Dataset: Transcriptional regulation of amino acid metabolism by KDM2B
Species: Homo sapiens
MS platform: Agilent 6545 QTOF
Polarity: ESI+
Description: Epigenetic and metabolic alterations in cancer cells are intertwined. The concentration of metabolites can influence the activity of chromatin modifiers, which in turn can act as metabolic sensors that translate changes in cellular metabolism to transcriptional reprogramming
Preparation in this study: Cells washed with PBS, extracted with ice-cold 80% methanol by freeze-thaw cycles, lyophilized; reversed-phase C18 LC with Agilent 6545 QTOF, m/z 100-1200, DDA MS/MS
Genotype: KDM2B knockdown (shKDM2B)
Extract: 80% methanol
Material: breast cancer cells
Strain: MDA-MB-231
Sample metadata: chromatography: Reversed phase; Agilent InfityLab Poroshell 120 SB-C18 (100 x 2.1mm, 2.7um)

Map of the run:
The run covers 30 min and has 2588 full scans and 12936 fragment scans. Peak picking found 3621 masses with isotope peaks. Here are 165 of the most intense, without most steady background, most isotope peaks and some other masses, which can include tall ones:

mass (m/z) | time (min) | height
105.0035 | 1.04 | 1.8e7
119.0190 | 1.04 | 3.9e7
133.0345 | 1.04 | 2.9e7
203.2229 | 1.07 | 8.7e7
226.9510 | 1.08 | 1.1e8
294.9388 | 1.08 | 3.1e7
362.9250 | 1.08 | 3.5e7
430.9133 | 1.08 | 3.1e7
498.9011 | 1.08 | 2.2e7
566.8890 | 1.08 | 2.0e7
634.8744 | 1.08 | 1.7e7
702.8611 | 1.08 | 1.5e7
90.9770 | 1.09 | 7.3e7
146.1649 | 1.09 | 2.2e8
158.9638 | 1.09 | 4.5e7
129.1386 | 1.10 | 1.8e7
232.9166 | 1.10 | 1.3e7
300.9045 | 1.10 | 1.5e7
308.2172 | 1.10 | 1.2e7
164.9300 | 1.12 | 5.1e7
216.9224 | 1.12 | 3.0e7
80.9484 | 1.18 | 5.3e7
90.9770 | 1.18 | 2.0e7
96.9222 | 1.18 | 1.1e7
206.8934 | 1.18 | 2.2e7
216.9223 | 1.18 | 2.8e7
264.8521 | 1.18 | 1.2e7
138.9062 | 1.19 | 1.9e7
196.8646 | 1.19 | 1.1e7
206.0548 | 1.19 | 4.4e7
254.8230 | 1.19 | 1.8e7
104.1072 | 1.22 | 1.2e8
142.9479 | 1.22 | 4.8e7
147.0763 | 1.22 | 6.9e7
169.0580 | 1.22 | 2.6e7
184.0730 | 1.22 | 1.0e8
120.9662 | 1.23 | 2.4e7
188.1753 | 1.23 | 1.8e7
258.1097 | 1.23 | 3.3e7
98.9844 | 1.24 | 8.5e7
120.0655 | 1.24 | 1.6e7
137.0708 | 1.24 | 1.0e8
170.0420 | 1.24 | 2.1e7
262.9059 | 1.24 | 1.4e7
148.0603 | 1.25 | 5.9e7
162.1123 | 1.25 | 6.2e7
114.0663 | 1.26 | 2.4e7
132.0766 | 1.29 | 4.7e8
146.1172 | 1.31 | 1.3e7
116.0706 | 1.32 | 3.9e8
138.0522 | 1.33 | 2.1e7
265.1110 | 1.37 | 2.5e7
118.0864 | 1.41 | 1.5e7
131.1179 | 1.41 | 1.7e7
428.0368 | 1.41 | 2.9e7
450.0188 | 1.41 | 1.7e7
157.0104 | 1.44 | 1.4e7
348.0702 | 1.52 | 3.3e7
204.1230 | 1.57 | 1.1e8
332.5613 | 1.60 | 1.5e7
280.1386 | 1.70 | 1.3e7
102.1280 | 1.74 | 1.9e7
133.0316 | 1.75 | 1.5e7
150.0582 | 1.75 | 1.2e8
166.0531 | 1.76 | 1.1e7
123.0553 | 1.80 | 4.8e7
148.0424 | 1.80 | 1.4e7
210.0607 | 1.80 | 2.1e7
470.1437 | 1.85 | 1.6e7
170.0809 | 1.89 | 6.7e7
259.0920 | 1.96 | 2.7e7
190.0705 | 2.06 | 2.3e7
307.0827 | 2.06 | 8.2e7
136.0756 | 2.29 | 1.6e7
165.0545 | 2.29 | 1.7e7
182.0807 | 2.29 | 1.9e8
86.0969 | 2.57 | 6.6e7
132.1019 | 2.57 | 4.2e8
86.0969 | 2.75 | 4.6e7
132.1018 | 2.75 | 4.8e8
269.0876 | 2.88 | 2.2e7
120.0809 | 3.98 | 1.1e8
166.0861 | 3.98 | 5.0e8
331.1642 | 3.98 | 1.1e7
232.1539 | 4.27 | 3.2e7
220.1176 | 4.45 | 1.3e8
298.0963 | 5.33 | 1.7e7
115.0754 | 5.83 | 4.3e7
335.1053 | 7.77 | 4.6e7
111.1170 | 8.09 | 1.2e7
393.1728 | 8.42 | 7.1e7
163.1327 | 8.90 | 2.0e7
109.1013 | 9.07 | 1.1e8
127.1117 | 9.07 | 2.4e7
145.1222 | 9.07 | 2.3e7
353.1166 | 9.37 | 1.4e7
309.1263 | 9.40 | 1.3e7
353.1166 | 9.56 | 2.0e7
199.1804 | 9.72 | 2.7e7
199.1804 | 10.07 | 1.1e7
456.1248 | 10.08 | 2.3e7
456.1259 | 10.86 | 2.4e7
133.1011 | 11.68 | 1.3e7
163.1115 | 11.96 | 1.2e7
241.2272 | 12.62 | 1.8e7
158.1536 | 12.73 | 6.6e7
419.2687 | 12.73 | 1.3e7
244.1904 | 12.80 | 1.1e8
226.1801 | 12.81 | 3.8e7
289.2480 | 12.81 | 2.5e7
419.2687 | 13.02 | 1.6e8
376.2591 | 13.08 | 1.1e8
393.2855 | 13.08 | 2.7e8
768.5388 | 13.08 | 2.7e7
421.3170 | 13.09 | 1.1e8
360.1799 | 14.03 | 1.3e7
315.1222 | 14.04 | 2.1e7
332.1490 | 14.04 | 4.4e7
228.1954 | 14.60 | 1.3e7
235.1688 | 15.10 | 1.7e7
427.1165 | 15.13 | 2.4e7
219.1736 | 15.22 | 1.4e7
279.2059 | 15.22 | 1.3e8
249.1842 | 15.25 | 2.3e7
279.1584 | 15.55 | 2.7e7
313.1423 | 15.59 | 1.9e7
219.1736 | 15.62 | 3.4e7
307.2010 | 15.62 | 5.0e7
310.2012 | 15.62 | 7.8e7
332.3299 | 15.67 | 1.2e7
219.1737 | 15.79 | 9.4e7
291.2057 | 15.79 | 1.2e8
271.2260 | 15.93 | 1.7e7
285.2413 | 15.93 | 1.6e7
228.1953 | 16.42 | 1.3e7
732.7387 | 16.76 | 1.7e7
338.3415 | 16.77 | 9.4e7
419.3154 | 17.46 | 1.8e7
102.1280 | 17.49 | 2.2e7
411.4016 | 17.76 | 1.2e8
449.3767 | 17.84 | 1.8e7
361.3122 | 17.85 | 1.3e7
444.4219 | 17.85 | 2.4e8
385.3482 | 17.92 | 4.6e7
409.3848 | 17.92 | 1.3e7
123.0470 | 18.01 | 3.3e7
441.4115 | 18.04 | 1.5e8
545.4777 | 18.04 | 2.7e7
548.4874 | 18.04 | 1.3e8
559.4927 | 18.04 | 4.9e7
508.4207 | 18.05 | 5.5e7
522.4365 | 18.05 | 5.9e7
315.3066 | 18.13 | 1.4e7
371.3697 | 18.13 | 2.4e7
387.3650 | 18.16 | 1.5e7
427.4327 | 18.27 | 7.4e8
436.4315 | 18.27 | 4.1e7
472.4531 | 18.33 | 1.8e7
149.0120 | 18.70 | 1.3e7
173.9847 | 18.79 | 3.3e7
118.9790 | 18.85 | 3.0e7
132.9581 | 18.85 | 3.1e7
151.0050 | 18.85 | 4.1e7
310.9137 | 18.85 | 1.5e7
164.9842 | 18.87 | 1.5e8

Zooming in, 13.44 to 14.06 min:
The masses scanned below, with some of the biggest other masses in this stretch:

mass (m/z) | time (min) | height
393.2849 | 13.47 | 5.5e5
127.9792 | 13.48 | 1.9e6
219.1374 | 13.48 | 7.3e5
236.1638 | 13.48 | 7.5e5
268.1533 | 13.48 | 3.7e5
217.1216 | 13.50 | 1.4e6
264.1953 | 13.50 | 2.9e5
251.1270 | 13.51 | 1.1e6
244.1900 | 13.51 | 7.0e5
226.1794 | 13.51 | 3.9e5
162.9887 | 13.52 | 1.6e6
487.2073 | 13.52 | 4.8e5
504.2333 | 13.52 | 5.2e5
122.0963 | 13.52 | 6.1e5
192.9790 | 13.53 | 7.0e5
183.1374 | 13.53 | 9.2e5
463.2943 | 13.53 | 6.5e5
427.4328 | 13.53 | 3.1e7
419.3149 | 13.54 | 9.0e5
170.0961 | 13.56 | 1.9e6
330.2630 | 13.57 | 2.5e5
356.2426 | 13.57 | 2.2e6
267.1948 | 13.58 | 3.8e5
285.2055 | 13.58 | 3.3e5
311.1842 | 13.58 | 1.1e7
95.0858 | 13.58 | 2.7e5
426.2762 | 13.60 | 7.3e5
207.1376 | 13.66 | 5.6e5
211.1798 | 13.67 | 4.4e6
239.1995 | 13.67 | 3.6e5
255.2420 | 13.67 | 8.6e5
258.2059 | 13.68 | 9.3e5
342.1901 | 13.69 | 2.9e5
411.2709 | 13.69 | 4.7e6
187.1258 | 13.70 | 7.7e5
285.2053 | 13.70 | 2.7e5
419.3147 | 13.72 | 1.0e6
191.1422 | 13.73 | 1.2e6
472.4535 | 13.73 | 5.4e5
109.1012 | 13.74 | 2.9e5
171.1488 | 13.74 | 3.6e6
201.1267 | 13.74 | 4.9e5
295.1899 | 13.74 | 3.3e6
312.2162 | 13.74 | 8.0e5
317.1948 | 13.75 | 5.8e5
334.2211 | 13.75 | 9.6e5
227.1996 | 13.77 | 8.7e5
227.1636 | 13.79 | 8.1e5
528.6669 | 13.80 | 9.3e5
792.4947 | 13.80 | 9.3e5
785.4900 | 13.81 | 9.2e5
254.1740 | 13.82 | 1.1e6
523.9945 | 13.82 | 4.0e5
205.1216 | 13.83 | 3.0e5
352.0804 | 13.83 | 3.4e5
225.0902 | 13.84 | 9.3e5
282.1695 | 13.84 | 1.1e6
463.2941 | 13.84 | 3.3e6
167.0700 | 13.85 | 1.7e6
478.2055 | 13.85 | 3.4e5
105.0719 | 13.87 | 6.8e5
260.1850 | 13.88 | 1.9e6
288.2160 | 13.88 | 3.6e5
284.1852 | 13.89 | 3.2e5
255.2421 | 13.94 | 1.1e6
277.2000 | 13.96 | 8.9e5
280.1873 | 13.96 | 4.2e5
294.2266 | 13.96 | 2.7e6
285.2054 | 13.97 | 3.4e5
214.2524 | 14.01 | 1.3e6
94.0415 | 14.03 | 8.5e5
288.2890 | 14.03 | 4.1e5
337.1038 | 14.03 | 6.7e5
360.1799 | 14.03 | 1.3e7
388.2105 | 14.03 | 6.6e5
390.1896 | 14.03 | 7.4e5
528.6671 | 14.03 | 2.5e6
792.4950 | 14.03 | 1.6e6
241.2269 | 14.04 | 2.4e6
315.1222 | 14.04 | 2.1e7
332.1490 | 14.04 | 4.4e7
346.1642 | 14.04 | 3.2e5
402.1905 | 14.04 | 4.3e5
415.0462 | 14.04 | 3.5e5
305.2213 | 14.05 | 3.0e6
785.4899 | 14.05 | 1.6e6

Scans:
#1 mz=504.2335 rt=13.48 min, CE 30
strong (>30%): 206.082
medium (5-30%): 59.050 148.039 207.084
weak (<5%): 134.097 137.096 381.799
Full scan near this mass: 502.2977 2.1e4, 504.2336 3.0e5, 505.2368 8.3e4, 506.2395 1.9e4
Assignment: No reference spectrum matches. Ranked ion formulas (unconfirmed): C25H34N3O8+, score 0.40. Small ions: 59.050 C3H7O+.

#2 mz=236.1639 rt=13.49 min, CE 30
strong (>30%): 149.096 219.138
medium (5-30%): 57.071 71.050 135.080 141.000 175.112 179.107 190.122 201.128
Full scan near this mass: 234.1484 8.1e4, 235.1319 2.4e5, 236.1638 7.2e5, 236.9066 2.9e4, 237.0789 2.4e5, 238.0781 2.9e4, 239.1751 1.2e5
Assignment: C14H22NO2+; most likely C14H18O2 as [M+NH4]+. No structure assigned. Confidence 0.95.
Assigned peaks:
  57.071: C4H9+
  71.050: C4H7O+
  135.080: C9H11O+
  149.096: C10H13O+
  175.112: C12H15O+
  179.107: C11H15O2+
  201.128: C14H17O+
  219.138: C14H19O2+

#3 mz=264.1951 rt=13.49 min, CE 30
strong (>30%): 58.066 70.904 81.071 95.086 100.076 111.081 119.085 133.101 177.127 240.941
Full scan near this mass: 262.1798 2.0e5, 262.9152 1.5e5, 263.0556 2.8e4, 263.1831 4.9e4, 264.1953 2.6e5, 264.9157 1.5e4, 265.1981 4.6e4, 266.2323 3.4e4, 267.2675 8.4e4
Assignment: Ion formula probably C16H26NO2+. Confidence 0.89.
Assigned peaks:
  58.066: C3H8N+
  81.071: C6H9+
  95.086: C7H11+
  100.076: C5H10NO+
  111.081: C7H11O+
  119.085: C9H11+
  133.101: C10H13+
Possible structures for C16H25NO2 [M+H]+ (probability):
  0.25 Cyclexanone, O=C1CCCC1(CCN1CCOCC1)C1=CCCC1
  0.75 something else

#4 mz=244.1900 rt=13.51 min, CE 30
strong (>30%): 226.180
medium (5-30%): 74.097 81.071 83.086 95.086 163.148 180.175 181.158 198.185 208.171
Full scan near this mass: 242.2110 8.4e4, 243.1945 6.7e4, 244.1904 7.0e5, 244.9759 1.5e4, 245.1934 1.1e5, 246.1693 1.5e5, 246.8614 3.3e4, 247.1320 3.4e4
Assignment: C13H26NO3+; most likely C13H25NO3 as [M+H]+. No structure assigned.

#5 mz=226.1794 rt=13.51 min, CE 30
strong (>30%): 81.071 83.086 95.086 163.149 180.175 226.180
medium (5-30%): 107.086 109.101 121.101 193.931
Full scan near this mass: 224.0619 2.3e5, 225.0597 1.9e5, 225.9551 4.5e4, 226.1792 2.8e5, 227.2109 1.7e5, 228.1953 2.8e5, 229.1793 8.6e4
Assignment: The ion is C13H24NO2+. Confidence 1.00.
Assigned peaks:
  81.071: C6H9+
  83.086: C6H11+
  95.086: C7H11+
  107.086: C8H11+
  109.101: C8H13+
  121.101: C9H13+
  163.149: C12H19+
  180.175: C12H22N+
  226.180: C13H24NO2+ precursor

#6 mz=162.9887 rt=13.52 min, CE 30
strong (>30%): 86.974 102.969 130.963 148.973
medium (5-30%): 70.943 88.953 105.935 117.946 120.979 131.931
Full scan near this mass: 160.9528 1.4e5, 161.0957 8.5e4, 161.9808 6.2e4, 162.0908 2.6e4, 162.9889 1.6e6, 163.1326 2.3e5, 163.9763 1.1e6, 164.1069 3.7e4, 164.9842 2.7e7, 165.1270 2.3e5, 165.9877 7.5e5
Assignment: Likely inorganic or metal-containing ion. Confidence 0.80.

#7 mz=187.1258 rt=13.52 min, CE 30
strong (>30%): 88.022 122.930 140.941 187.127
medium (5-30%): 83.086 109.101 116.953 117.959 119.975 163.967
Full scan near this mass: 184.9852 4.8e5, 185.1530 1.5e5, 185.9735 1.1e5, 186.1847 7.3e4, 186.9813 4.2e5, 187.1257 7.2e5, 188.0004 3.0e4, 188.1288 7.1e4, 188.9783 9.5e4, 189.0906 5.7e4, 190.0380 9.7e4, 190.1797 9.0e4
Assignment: [M+H]+ of C9H18N2S; best candidate, uncertain: 3-cyclohexyl-1,1-dimethylthiourea, CN(C)C(=S)NC1CCCCC1.

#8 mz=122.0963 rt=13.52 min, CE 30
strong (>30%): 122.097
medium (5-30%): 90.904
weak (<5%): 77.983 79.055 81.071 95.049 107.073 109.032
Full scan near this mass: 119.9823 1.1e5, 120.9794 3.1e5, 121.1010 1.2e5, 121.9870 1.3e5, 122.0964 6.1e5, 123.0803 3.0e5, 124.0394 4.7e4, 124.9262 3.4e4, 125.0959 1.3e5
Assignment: The ion is C8H12N+.

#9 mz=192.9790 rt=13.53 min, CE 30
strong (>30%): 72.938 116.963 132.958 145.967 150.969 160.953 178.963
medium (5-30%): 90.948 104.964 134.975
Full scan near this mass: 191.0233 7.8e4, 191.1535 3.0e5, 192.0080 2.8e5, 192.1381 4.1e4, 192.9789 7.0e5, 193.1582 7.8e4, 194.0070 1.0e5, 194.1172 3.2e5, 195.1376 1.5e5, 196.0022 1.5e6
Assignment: Likely inorganic or metal-containing ion. Confidence 0.80.

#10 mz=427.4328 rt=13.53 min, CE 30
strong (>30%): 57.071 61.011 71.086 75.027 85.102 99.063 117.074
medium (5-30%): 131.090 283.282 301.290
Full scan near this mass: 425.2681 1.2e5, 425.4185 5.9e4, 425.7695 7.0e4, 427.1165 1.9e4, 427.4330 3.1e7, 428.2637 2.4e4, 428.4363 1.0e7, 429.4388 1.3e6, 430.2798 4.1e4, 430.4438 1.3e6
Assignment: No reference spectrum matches. No formula scored well. Small ions: 85.102 C6H13+, 71.086 C5H11+.

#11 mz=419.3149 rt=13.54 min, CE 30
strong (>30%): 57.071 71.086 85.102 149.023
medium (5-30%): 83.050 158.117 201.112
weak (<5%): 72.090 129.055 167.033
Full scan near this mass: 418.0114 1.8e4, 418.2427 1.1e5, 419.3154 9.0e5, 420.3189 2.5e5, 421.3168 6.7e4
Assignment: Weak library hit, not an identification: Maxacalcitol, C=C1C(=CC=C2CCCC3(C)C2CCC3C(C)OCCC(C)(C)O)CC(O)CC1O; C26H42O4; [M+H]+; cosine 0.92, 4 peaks. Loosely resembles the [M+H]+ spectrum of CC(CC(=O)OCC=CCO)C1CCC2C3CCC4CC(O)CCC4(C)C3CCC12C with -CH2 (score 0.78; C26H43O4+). Ranked ion formulas (unconfirmed): C26H43O4+, score 0.88. If C26H43O4+: assigned ions: 149.023 C8H5O3+, 85.102 C6H13+, 83.050 C5H7O+, 71.086 C5H11+, 57.071 C4H9+.

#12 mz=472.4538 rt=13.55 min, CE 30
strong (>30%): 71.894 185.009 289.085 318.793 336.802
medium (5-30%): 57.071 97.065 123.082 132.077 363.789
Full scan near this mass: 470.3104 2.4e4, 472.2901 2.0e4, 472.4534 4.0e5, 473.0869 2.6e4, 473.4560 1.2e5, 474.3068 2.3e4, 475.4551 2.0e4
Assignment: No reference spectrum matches. No formula scored well. Small ions: 97.065 C6H9O+.

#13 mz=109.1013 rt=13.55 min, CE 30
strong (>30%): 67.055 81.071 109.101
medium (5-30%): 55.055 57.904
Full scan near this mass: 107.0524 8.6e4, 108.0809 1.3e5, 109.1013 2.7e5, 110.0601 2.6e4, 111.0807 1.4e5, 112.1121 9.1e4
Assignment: The ion is C8H13+. This scan alone may not settle the call. Confidence 0.98.
Assigned peaks:
  55.055: C4H7+
  67.055: C5H7+
  81.071: C6H9+
  109.101: C8H13+ precursor

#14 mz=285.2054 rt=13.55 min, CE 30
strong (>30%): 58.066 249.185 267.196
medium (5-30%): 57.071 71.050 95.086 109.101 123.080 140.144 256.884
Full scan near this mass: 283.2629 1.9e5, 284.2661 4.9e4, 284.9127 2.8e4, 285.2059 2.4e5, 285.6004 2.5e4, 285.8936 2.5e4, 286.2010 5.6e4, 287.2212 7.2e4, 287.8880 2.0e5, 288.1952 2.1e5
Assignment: C16H29O4+; most likely C16H28O4 as [M+H]+. No structure assigned. Confidence 0.73.
Assigned peaks:
  57.071: C4H9+
  71.050: C4H7O+
  95.086: C7H11+
  109.101: C8H13+
  123.080: C8H11O+
  249.185: C16H25O2+
  267.196: C16H27O3+

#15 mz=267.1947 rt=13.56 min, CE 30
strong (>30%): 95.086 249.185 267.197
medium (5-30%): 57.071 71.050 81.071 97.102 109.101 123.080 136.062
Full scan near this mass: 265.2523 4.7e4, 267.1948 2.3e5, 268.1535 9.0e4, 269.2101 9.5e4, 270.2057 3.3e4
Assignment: The ion is C16H27O3+. Confidence 1.00.
Assigned peaks:
  57.071: C4H9+
  71.050: C4H7O+
  81.071: C6H9+
  95.086: C7H11+
  97.102: C7H13+
  109.101: C8H13+
  123.080: C8H11O+
  249.185: C16H25O2+
  267.197: C16H27O3+ precursor

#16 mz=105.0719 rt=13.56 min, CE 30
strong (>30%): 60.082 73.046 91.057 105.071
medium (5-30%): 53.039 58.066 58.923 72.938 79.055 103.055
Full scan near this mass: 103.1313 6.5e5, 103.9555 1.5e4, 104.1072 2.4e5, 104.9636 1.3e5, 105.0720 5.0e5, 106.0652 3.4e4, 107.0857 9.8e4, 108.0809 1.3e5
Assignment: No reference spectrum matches. No formula scored well. Precursor loses CH4O to 73.046. Small ions: 103.055 C8H7+, 79.055 C6H7+, 53.039 C4H5+.

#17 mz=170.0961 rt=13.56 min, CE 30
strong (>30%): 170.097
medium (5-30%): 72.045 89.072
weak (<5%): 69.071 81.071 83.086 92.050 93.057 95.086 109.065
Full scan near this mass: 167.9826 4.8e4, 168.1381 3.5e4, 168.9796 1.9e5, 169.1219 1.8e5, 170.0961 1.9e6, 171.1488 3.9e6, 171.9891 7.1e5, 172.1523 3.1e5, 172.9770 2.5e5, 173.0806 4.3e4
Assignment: The ion is C12H12N+. May be an in-source fragment.

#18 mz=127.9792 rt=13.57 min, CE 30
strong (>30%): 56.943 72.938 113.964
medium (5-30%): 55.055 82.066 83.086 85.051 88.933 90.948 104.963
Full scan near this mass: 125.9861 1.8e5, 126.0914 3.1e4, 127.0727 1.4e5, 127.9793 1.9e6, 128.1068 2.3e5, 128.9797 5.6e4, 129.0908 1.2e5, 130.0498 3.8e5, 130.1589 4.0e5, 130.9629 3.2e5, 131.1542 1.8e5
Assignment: Likely inorganic or metal-containing ion. Confidence 0.80.

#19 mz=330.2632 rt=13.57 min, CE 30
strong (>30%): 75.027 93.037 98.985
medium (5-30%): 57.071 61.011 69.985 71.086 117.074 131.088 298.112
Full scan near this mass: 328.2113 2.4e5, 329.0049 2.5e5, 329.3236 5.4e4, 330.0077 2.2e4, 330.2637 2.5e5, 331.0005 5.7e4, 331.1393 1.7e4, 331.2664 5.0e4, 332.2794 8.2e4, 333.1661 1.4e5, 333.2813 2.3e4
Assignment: C18H36NO4+; most likely C18H32O4 as [M+NH4]+. No structure assigned. Some main peaks are unassigned, so the spectrum may be mixed.

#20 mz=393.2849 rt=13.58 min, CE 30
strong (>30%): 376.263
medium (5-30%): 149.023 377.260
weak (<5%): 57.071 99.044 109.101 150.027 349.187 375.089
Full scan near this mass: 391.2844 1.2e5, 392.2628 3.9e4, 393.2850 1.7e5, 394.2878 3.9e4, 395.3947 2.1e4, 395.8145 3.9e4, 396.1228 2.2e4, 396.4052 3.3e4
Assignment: Ion formula probably C21H37N4O3+. Another ion of the same compound would help confirm this.

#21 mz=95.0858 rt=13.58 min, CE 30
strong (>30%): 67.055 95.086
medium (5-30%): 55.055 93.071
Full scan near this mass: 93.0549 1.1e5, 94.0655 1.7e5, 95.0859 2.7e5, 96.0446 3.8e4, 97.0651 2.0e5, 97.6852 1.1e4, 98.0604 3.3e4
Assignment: The ion is C7H11+. Confidence 0.99.
Assigned peaks:
  55.055: C4H7+
  67.055: C5H7+
  95.086: C7H11+ precursor

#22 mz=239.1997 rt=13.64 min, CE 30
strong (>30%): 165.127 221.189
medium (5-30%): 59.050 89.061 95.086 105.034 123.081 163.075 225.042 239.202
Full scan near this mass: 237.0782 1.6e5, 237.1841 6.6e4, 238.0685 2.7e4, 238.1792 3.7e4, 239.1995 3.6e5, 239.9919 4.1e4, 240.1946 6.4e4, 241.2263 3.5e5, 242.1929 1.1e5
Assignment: The ion is C15H27O2+.

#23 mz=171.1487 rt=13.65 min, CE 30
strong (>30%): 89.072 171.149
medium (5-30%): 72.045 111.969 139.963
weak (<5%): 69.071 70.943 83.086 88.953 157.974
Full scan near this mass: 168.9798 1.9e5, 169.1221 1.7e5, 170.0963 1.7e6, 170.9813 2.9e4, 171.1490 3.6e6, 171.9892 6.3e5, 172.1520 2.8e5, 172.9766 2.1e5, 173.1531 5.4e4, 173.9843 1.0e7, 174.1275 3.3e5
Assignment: C9H19N2O+; most likely C9H18N2O as [M+H]+. No structure assigned. Confidence 0.97.
Assigned peaks:
  72.045: C3H6NO+
  83.086: C6H11+
  89.072: C3H9N2O+
  171.149: C9H19N2O+ precursor
Possible structures for C9H18N2O [M+H]+ (probability):
  0.34 3-Cyclohexyl-1,1-dimethylurea, CN(C)C(=O)NC1CCCCC1
  0.66 something else

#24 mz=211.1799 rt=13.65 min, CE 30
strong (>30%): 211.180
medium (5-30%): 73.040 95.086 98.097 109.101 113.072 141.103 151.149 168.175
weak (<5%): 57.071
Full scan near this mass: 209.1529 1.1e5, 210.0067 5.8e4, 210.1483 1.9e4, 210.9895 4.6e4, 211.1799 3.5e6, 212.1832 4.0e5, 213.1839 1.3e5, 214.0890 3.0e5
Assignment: The ion is C12H23N2O+. Confidence 0.97.
Assigned peaks:
  57.071: C4H9+
  73.040: C2H5N2O+
  95.086: C7H11+
  98.097: C6H12N+
  109.101: C8H13+
  113.072: C5H9N2O+
  141.103: C7H13N2O+
  151.149: C11H19+
  168.175: C11H22N+
  211.180: C12H23N2O+ precursor

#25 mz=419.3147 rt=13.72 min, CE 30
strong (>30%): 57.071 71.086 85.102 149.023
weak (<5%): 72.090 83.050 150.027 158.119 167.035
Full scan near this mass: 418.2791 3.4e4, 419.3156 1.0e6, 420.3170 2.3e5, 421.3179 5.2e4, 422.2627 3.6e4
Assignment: Precursor ion composition C26H43O4+; no structure assigned.
Assigned peaks:
  57.071: C4H9+
  71.086: C5H11+
  83.050: C5H7O+
  85.102: C6H13+
  149.023: C8H5O3+

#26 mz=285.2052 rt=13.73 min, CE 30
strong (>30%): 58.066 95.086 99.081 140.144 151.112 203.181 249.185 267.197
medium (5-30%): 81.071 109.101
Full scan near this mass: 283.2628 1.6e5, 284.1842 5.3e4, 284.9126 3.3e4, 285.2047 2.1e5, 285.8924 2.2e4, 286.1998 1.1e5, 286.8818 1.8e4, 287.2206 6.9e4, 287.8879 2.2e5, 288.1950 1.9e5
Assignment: The ion is C16H29O4+. Confidence 1.00.
Assigned peaks:
  81.071: C6H9+
  95.086: C7H11+
  99.081: C6H11O+
  109.101: C8H13+
  151.112: C10H15O+
  203.181: C15H23+
  249.185: C16H25O2+
  267.197: C16H27O3+

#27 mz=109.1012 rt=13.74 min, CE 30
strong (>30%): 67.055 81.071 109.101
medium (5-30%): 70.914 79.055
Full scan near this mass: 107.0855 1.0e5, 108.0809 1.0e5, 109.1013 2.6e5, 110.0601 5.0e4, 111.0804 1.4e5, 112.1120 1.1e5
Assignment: The ion is C8H13+. Confidence 1.00.
Assigned peaks:
  67.055: C5H7+
  79.055: C6H7+
  81.071: C6H9+
  109.101: C8H13+ precursor

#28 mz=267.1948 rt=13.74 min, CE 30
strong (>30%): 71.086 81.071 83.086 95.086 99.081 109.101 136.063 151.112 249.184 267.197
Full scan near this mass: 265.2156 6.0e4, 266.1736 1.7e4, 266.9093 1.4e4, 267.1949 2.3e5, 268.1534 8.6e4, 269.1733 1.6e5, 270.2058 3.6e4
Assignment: The ion is C16H27O3+. Confidence 1.00.
Assigned peaks:
  71.086: C5H11+
  81.071: C6H9+
  83.086: C6H11+
  95.086: C7H11+
  99.081: C6H11O+
  109.101: C8H13+
  151.112: C10H15O+
  267.197: C16H27O3+ precursor

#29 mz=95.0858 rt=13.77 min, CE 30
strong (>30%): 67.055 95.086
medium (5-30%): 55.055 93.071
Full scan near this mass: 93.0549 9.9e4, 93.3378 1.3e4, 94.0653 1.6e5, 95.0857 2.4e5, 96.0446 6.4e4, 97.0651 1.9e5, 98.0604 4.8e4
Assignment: The ion is C7H11+. Confidence 0.99.
Assigned peaks:
  55.055: C4H7+
  67.055: C5H7+
  95.086: C7H11+ precursor

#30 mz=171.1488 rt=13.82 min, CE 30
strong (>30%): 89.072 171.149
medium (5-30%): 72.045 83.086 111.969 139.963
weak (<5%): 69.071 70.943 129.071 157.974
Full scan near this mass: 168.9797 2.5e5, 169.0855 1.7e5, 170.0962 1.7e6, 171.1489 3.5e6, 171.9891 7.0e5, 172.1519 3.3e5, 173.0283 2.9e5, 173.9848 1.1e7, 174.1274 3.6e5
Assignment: C9H19N2O+; most likely C9H18N2O as [M+H]+. No structure assigned. Confidence 0.96.
Assigned peaks:
  69.071: C5H9+
  72.045: C3H6NO+
  83.086: C6H11+
  89.072: C3H9N2O+
  171.149: C9H19N2O+ precursor
Possible structures for C9H18N2O [M+H]+ (probability):
  0.34 3-Cyclohexyl-1,1-dimethylurea, CN(C)C(=O)NC1CCCCC1
  0.66 something else

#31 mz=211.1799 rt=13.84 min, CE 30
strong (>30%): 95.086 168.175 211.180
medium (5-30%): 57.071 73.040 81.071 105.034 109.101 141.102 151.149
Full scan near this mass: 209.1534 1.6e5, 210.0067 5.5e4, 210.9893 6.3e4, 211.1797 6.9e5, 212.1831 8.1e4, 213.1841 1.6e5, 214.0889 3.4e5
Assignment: The ion is C12H23N2O+. Confidence 0.97.
Assigned peaks:
  57.071: C4H9+
  73.040: C2H5N2O+
  81.071: C6H9+
  95.086: C7H11+
  105.034: C7H5O+
  109.101: C8H13+
  141.102: C7H13N2O+
  151.149: C11H19+
  168.175: C11H22N+
  211.180: C12H23N2O+ precursor

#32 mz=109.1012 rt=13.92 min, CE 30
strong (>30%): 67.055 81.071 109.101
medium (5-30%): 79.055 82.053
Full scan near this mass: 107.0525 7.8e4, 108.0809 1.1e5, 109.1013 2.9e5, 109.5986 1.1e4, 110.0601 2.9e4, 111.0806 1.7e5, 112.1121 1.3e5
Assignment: The ion is C8H13+. Confidence 1.00.
Assigned peaks:
  67.055: C5H7+
  79.055: C6H7+
  81.071: C6H9+
  109.101: C8H13+ precursor

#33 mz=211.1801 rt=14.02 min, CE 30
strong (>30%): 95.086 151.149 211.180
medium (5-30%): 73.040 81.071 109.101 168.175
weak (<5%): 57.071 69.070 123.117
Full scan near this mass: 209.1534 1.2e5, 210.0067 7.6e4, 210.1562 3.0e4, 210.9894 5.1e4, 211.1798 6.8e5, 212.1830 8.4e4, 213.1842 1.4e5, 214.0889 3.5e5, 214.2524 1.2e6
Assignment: C12H23N2O+; most likely C12H22N2O as [M+H]+. No structure assigned. Confidence 0.92.
Assigned peaks:
  57.071: C4H9+
  69.070: C5H9+
  73.040: C2H5N2O+
  81.071: C6H9+
  95.086: C7H11+
  109.101: C8H13+
  123.117: C9H15+
  151.149: C11H19+
  168.175: C11H22N+
  211.180: C12H23N2O+ precursor

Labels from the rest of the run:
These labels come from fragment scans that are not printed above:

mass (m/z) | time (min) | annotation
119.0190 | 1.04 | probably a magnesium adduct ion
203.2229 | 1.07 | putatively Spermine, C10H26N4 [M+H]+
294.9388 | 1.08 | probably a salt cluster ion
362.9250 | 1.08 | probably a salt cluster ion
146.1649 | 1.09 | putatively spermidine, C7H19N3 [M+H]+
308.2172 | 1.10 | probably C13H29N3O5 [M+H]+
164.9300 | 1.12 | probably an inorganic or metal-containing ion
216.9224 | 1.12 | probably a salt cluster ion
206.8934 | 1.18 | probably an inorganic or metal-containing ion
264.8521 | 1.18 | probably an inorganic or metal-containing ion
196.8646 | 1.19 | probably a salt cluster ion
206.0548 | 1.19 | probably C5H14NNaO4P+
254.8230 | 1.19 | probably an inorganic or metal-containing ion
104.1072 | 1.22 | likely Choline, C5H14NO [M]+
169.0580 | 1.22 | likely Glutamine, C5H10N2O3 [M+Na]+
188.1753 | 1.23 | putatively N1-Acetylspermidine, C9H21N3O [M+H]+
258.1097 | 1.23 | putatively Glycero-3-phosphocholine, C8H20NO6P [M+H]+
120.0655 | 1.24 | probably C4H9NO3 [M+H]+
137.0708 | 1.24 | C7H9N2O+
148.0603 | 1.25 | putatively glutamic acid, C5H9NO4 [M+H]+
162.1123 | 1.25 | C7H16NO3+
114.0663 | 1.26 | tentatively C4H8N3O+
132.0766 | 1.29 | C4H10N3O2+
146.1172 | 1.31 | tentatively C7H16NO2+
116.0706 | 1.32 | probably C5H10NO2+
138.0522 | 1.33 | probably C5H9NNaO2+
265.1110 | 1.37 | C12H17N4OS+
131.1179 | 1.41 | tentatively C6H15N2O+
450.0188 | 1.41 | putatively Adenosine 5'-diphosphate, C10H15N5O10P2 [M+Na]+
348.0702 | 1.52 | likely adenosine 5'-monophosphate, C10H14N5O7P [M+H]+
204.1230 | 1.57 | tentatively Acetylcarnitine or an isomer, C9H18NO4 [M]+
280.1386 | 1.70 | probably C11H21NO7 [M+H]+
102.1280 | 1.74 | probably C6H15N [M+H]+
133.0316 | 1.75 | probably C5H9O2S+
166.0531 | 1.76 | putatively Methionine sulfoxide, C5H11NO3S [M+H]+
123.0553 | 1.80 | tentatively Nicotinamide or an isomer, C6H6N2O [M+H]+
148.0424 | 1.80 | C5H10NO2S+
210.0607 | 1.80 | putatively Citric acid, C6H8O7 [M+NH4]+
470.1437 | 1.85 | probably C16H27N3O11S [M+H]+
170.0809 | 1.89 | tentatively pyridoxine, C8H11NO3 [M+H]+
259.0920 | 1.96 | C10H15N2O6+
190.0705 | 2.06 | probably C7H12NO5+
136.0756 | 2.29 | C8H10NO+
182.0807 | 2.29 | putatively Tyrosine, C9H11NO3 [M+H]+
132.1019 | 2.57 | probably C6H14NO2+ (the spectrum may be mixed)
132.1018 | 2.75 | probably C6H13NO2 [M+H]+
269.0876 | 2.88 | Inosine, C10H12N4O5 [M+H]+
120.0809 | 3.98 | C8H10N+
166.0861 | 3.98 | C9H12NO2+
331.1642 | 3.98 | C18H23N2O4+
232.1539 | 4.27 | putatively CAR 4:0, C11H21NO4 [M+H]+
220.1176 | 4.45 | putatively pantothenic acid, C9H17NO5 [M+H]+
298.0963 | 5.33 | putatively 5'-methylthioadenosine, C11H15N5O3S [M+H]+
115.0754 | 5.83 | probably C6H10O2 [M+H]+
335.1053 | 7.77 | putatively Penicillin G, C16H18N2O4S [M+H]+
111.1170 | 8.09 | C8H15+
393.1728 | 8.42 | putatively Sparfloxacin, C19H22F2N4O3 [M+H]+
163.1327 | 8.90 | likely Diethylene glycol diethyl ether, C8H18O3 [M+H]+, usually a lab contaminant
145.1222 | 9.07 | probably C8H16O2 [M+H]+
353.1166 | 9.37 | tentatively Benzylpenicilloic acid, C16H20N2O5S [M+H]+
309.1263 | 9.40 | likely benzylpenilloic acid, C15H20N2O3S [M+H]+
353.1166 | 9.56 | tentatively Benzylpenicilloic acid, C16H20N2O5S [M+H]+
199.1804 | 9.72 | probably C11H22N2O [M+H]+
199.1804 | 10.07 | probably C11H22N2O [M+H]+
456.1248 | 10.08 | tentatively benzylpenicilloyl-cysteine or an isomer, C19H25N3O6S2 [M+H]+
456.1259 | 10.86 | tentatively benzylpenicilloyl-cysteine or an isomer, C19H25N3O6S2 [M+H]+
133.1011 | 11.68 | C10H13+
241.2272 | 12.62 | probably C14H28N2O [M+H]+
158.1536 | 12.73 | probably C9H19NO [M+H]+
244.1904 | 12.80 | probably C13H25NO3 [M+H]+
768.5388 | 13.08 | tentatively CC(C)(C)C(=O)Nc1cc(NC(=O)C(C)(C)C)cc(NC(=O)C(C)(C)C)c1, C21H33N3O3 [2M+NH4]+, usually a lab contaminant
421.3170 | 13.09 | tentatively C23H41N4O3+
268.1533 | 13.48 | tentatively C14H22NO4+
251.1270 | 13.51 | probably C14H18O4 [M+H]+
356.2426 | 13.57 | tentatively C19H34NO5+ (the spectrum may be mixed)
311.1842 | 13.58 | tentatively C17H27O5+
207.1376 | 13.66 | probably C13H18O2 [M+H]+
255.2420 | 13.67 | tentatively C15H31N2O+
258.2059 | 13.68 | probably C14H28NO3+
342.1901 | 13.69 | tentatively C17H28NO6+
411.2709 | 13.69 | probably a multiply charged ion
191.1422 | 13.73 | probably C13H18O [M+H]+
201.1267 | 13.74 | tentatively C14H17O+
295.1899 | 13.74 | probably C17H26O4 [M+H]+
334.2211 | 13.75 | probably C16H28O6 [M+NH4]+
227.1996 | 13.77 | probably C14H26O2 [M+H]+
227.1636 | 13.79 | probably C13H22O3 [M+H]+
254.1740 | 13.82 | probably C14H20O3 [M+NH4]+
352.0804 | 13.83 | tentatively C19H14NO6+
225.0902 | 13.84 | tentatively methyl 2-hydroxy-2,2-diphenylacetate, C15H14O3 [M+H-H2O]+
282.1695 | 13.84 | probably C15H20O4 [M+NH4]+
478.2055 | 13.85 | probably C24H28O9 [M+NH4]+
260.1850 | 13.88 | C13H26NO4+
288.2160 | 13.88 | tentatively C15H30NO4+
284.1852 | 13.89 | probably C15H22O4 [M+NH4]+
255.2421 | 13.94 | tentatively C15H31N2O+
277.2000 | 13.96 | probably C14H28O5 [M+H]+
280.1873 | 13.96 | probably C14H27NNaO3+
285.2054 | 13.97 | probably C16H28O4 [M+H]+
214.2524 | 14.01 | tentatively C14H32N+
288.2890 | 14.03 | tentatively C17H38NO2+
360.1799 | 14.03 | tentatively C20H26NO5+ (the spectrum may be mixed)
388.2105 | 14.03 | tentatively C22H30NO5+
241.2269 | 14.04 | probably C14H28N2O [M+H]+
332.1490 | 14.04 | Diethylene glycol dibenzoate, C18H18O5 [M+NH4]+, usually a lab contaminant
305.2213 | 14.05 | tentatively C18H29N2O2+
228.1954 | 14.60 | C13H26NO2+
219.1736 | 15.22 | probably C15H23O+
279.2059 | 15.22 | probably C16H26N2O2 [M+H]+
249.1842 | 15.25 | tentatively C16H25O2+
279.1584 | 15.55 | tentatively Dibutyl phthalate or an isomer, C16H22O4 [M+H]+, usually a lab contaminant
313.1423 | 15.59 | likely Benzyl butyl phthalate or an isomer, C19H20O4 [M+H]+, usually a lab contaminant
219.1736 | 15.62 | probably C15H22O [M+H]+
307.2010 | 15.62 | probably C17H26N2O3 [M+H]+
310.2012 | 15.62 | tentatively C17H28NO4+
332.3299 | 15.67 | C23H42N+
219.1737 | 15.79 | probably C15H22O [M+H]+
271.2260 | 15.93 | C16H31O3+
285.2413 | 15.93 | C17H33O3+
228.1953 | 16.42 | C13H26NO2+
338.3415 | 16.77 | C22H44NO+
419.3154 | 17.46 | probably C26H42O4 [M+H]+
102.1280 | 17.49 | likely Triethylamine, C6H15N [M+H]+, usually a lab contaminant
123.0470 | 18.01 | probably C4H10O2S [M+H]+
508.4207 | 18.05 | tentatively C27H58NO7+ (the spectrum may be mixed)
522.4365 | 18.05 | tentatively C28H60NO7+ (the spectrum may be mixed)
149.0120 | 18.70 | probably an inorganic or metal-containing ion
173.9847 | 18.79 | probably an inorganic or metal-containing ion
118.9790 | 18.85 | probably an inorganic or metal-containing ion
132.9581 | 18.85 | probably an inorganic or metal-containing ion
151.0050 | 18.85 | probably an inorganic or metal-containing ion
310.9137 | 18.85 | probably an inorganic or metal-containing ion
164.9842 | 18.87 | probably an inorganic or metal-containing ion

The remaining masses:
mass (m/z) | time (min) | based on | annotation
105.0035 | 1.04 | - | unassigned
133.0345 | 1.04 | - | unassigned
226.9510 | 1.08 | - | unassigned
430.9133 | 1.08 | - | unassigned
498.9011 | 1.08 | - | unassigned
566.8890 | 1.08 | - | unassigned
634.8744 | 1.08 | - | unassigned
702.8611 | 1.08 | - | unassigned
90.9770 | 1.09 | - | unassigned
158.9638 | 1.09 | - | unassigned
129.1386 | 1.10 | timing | probably [M+H-NH3]+ of the molecule that gives 146.1649 (putatively spermidine)
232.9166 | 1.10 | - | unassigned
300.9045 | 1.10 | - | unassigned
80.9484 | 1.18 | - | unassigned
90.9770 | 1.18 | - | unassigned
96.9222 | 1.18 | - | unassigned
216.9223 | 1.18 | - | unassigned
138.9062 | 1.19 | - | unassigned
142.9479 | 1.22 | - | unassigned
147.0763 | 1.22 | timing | probably [M+H]+ of the molecule that gives 169.0580 (likely Glutamine)
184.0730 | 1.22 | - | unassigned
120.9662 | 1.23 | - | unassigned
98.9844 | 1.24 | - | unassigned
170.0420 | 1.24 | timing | probably [M+Na]+ of the molecule that gives 148.0603 (putatively glutamic acid)
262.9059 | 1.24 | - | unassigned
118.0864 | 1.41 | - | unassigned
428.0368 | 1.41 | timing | probably [M+H]+ of the molecule that gives 450.0188 (putatively Adenosine 5'-diphosphate)
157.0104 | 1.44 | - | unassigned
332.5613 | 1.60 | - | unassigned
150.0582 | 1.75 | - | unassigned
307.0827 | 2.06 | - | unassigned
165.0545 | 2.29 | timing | probably [M+H-NH3]+ of the molecule that gives 182.0807 (putatively Tyrosine)
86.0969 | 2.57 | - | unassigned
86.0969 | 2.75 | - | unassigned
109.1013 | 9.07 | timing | probably [M+H-2H2O]+ of the molecule that gives 145.1222 (C8H16O2)
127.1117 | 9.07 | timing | probably [M+H-H2O]+ of the molecule that gives 145.1222 (C8H16O2)
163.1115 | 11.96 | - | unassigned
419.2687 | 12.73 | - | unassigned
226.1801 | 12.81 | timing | probably [M+H-H2O]+ of the molecule that gives 244.1904 (C13H25NO3)
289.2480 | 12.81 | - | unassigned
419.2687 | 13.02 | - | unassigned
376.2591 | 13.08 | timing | probably [M+H]+ of the molecule that gives 768.5388 (C21H33N3O3), usually a lab contaminant
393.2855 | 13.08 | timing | probably [M+NH4]+ of the molecule that gives 768.5388 (C21H33N3O3), usually a lab contaminant
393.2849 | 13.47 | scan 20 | tentatively C21H37N4O3+
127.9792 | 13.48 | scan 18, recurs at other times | probably an inorganic or metal-containing ion (perhaps background, or a peak's tail)
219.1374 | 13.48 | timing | probably [M+H]+ of the molecule that gives 236.1638 (C14H18O2)
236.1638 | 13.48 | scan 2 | probably C14H18O2 [M+NH4]+
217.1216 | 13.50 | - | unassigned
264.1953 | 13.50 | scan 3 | tentatively C16H26NO2+
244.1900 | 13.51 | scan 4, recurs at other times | probably C13H25NO3 [M+H]+ (perhaps background, or a peak's tail)
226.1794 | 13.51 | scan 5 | C13H24NO2+
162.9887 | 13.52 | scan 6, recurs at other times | probably an inorganic or metal-containing ion (perhaps background, or a peak's tail)
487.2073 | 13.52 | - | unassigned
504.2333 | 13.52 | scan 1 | unassigned
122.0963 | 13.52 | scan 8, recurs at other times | probably C8H12N+ (perhaps background, or a peak's tail)
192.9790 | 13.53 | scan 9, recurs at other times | probably an inorganic or metal-containing ion (perhaps background, or a peak's tail)
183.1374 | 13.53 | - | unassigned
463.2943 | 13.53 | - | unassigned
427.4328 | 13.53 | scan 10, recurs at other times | unassigned (perhaps background, or a peak's tail)
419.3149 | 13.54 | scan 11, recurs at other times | unassigned (perhaps background, or a peak's tail)
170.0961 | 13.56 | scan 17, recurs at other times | probably C12H12N+ (perhaps background, or a peak's tail)
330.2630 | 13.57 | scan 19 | probably C18H32O4 [M+NH4]+ (the spectrum may be mixed)
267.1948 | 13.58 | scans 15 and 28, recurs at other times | C16H27O3+ (perhaps background, or a peak's tail)
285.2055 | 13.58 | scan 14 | probably C16H28O4 [M+H]+
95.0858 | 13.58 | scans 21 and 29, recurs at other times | C7H11+ (perhaps background, or a peak's tail)
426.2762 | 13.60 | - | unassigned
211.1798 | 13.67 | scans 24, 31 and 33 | probably C12H22N2O [M+H]+
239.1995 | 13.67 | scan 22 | probably C15H27O2+
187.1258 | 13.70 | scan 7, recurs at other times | tentatively 3-cyclohexyl-1,1-dimethylthiourea, C9H18N2S [M+H]+ (perhaps background, or a peak's tail)
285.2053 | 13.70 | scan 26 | C16H29O4+
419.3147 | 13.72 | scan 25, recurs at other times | C26H43O4+ (perhaps background, or a peak's tail)
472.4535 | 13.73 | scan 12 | unassigned
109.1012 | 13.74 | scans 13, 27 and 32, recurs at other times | probably C8H13+ (perhaps background, or a peak's tail)
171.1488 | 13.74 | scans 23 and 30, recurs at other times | probably C9H18N2O [M+H]+ (perhaps background, or a peak's tail)
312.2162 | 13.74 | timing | probably [M+NH4]+ of the molecule that gives 295.1899 (C17H26O4)
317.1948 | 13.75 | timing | probably [M+H]+ of the molecule that gives 334.2211 (C16H28O6)
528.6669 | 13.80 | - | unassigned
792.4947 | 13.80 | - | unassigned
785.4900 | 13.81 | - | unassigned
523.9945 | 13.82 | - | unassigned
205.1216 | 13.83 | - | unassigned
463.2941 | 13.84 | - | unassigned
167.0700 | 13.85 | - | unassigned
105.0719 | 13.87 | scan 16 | unassigned
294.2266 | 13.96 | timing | probably [M+NH4]+ of the molecule that gives 277.2000 (C14H28O5)
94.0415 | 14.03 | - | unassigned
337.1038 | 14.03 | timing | probably [M+Na]+ of the molecule that gives 332.1490 (Diethylene glycol dibenzoate), usually a lab contaminant
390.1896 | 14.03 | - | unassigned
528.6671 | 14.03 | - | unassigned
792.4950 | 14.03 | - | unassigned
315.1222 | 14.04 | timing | probably [M+H]+ of the molecule that gives 332.1490 (Diethylene glycol dibenzoate), usually a lab contaminant
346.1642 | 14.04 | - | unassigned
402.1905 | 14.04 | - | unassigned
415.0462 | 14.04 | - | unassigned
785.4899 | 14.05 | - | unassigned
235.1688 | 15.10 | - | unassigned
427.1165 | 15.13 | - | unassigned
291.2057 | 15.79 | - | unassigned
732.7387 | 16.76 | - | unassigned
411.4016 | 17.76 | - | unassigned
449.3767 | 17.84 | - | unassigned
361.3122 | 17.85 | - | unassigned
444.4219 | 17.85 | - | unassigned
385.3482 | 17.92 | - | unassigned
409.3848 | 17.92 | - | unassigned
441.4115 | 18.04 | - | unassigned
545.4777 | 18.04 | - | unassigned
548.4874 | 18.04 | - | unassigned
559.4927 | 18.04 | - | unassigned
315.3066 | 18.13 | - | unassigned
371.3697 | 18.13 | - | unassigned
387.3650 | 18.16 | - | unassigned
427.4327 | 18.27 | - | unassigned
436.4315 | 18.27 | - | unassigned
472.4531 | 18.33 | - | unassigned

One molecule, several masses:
- At 1.09 min, 2 masses probably come from one molecule, putatively spermidine (C7H19N3): 146.1649 [M+H]+ and 129.1386 [M+H-NH3]+.
- At 1.22 min, 2 masses probably come from one molecule, likely Glutamine (C5H10N2O3): 169.0580 [M+Na]+ and 147.0763 [M+H]+.
- At 1.25 min, 2 masses probably come from one molecule, putatively glutamic acid (C5H9NO4): 148.0603 [M+H]+ and 170.0420 [M+Na]+.
- At 1.41 min, 2 masses probably come from one molecule, putatively Adenosine 5'-diphosphate (C10H15N5O10P2): 450.0188 [M+Na]+ and 428.0368 [M+H]+.
- At 2.29 min, 2 masses probably come from one molecule, putatively Tyrosine (C9H11NO3): 182.0807 [M+H]+ and 165.0545 [M+H-NH3]+.
- At 9.07 min, 3 masses probably come from one molecule, C8H16O2: 145.1222 [M+H]+, 127.1117 [M+H-H2O]+ and 109.1013 [M+H-2H2O]+.
- At 12.80 min, 2 masses probably come from one molecule, C13H25NO3: 244.1904 [M+H]+ and 226.1801 [M+H-H2O]+.
- At 13.08 min, 3 masses probably come from one molecule, tentatively CC(C)(C)C(=O)Nc1cc(NC(=O)C(C)(C)C)cc(NC(=O)C(C)(C)C)c1 (C21H33N3O3), usually a lab contaminant: 768.5388 [2M+NH4]+, 376.2591 [M+H]+ and 393.2855 [M+NH4]+.
- At 13.48 min, 2 masses probably come from one molecule, C14H18O2: 236.1638 [M+NH4]+ and 219.1374 [M+H]+.
- At 13.74 min, 2 masses probably come from one molecule, C17H26O4: 295.1899 [M+H]+ and 312.2162 [M+NH4]+.
- At 13.75 min, 2 masses probably come from one molecule, C16H28O6: 334.2211 [M+NH4]+ and 317.1948 [M+H]+.
- At 13.96 min, 2 masses probably come from one molecule, C14H28O5: 277.2000 [M+H]+ and 294.2266 [M+NH4]+.
- At 14.04 min, 3 masses probably come from one molecule, Diethylene glycol dibenzoate (C18H18O5), usually a lab contaminant: 332.1490 [M+NH4]+, 315.1222 [M+H]+ and 337.1038 [M+Na]+.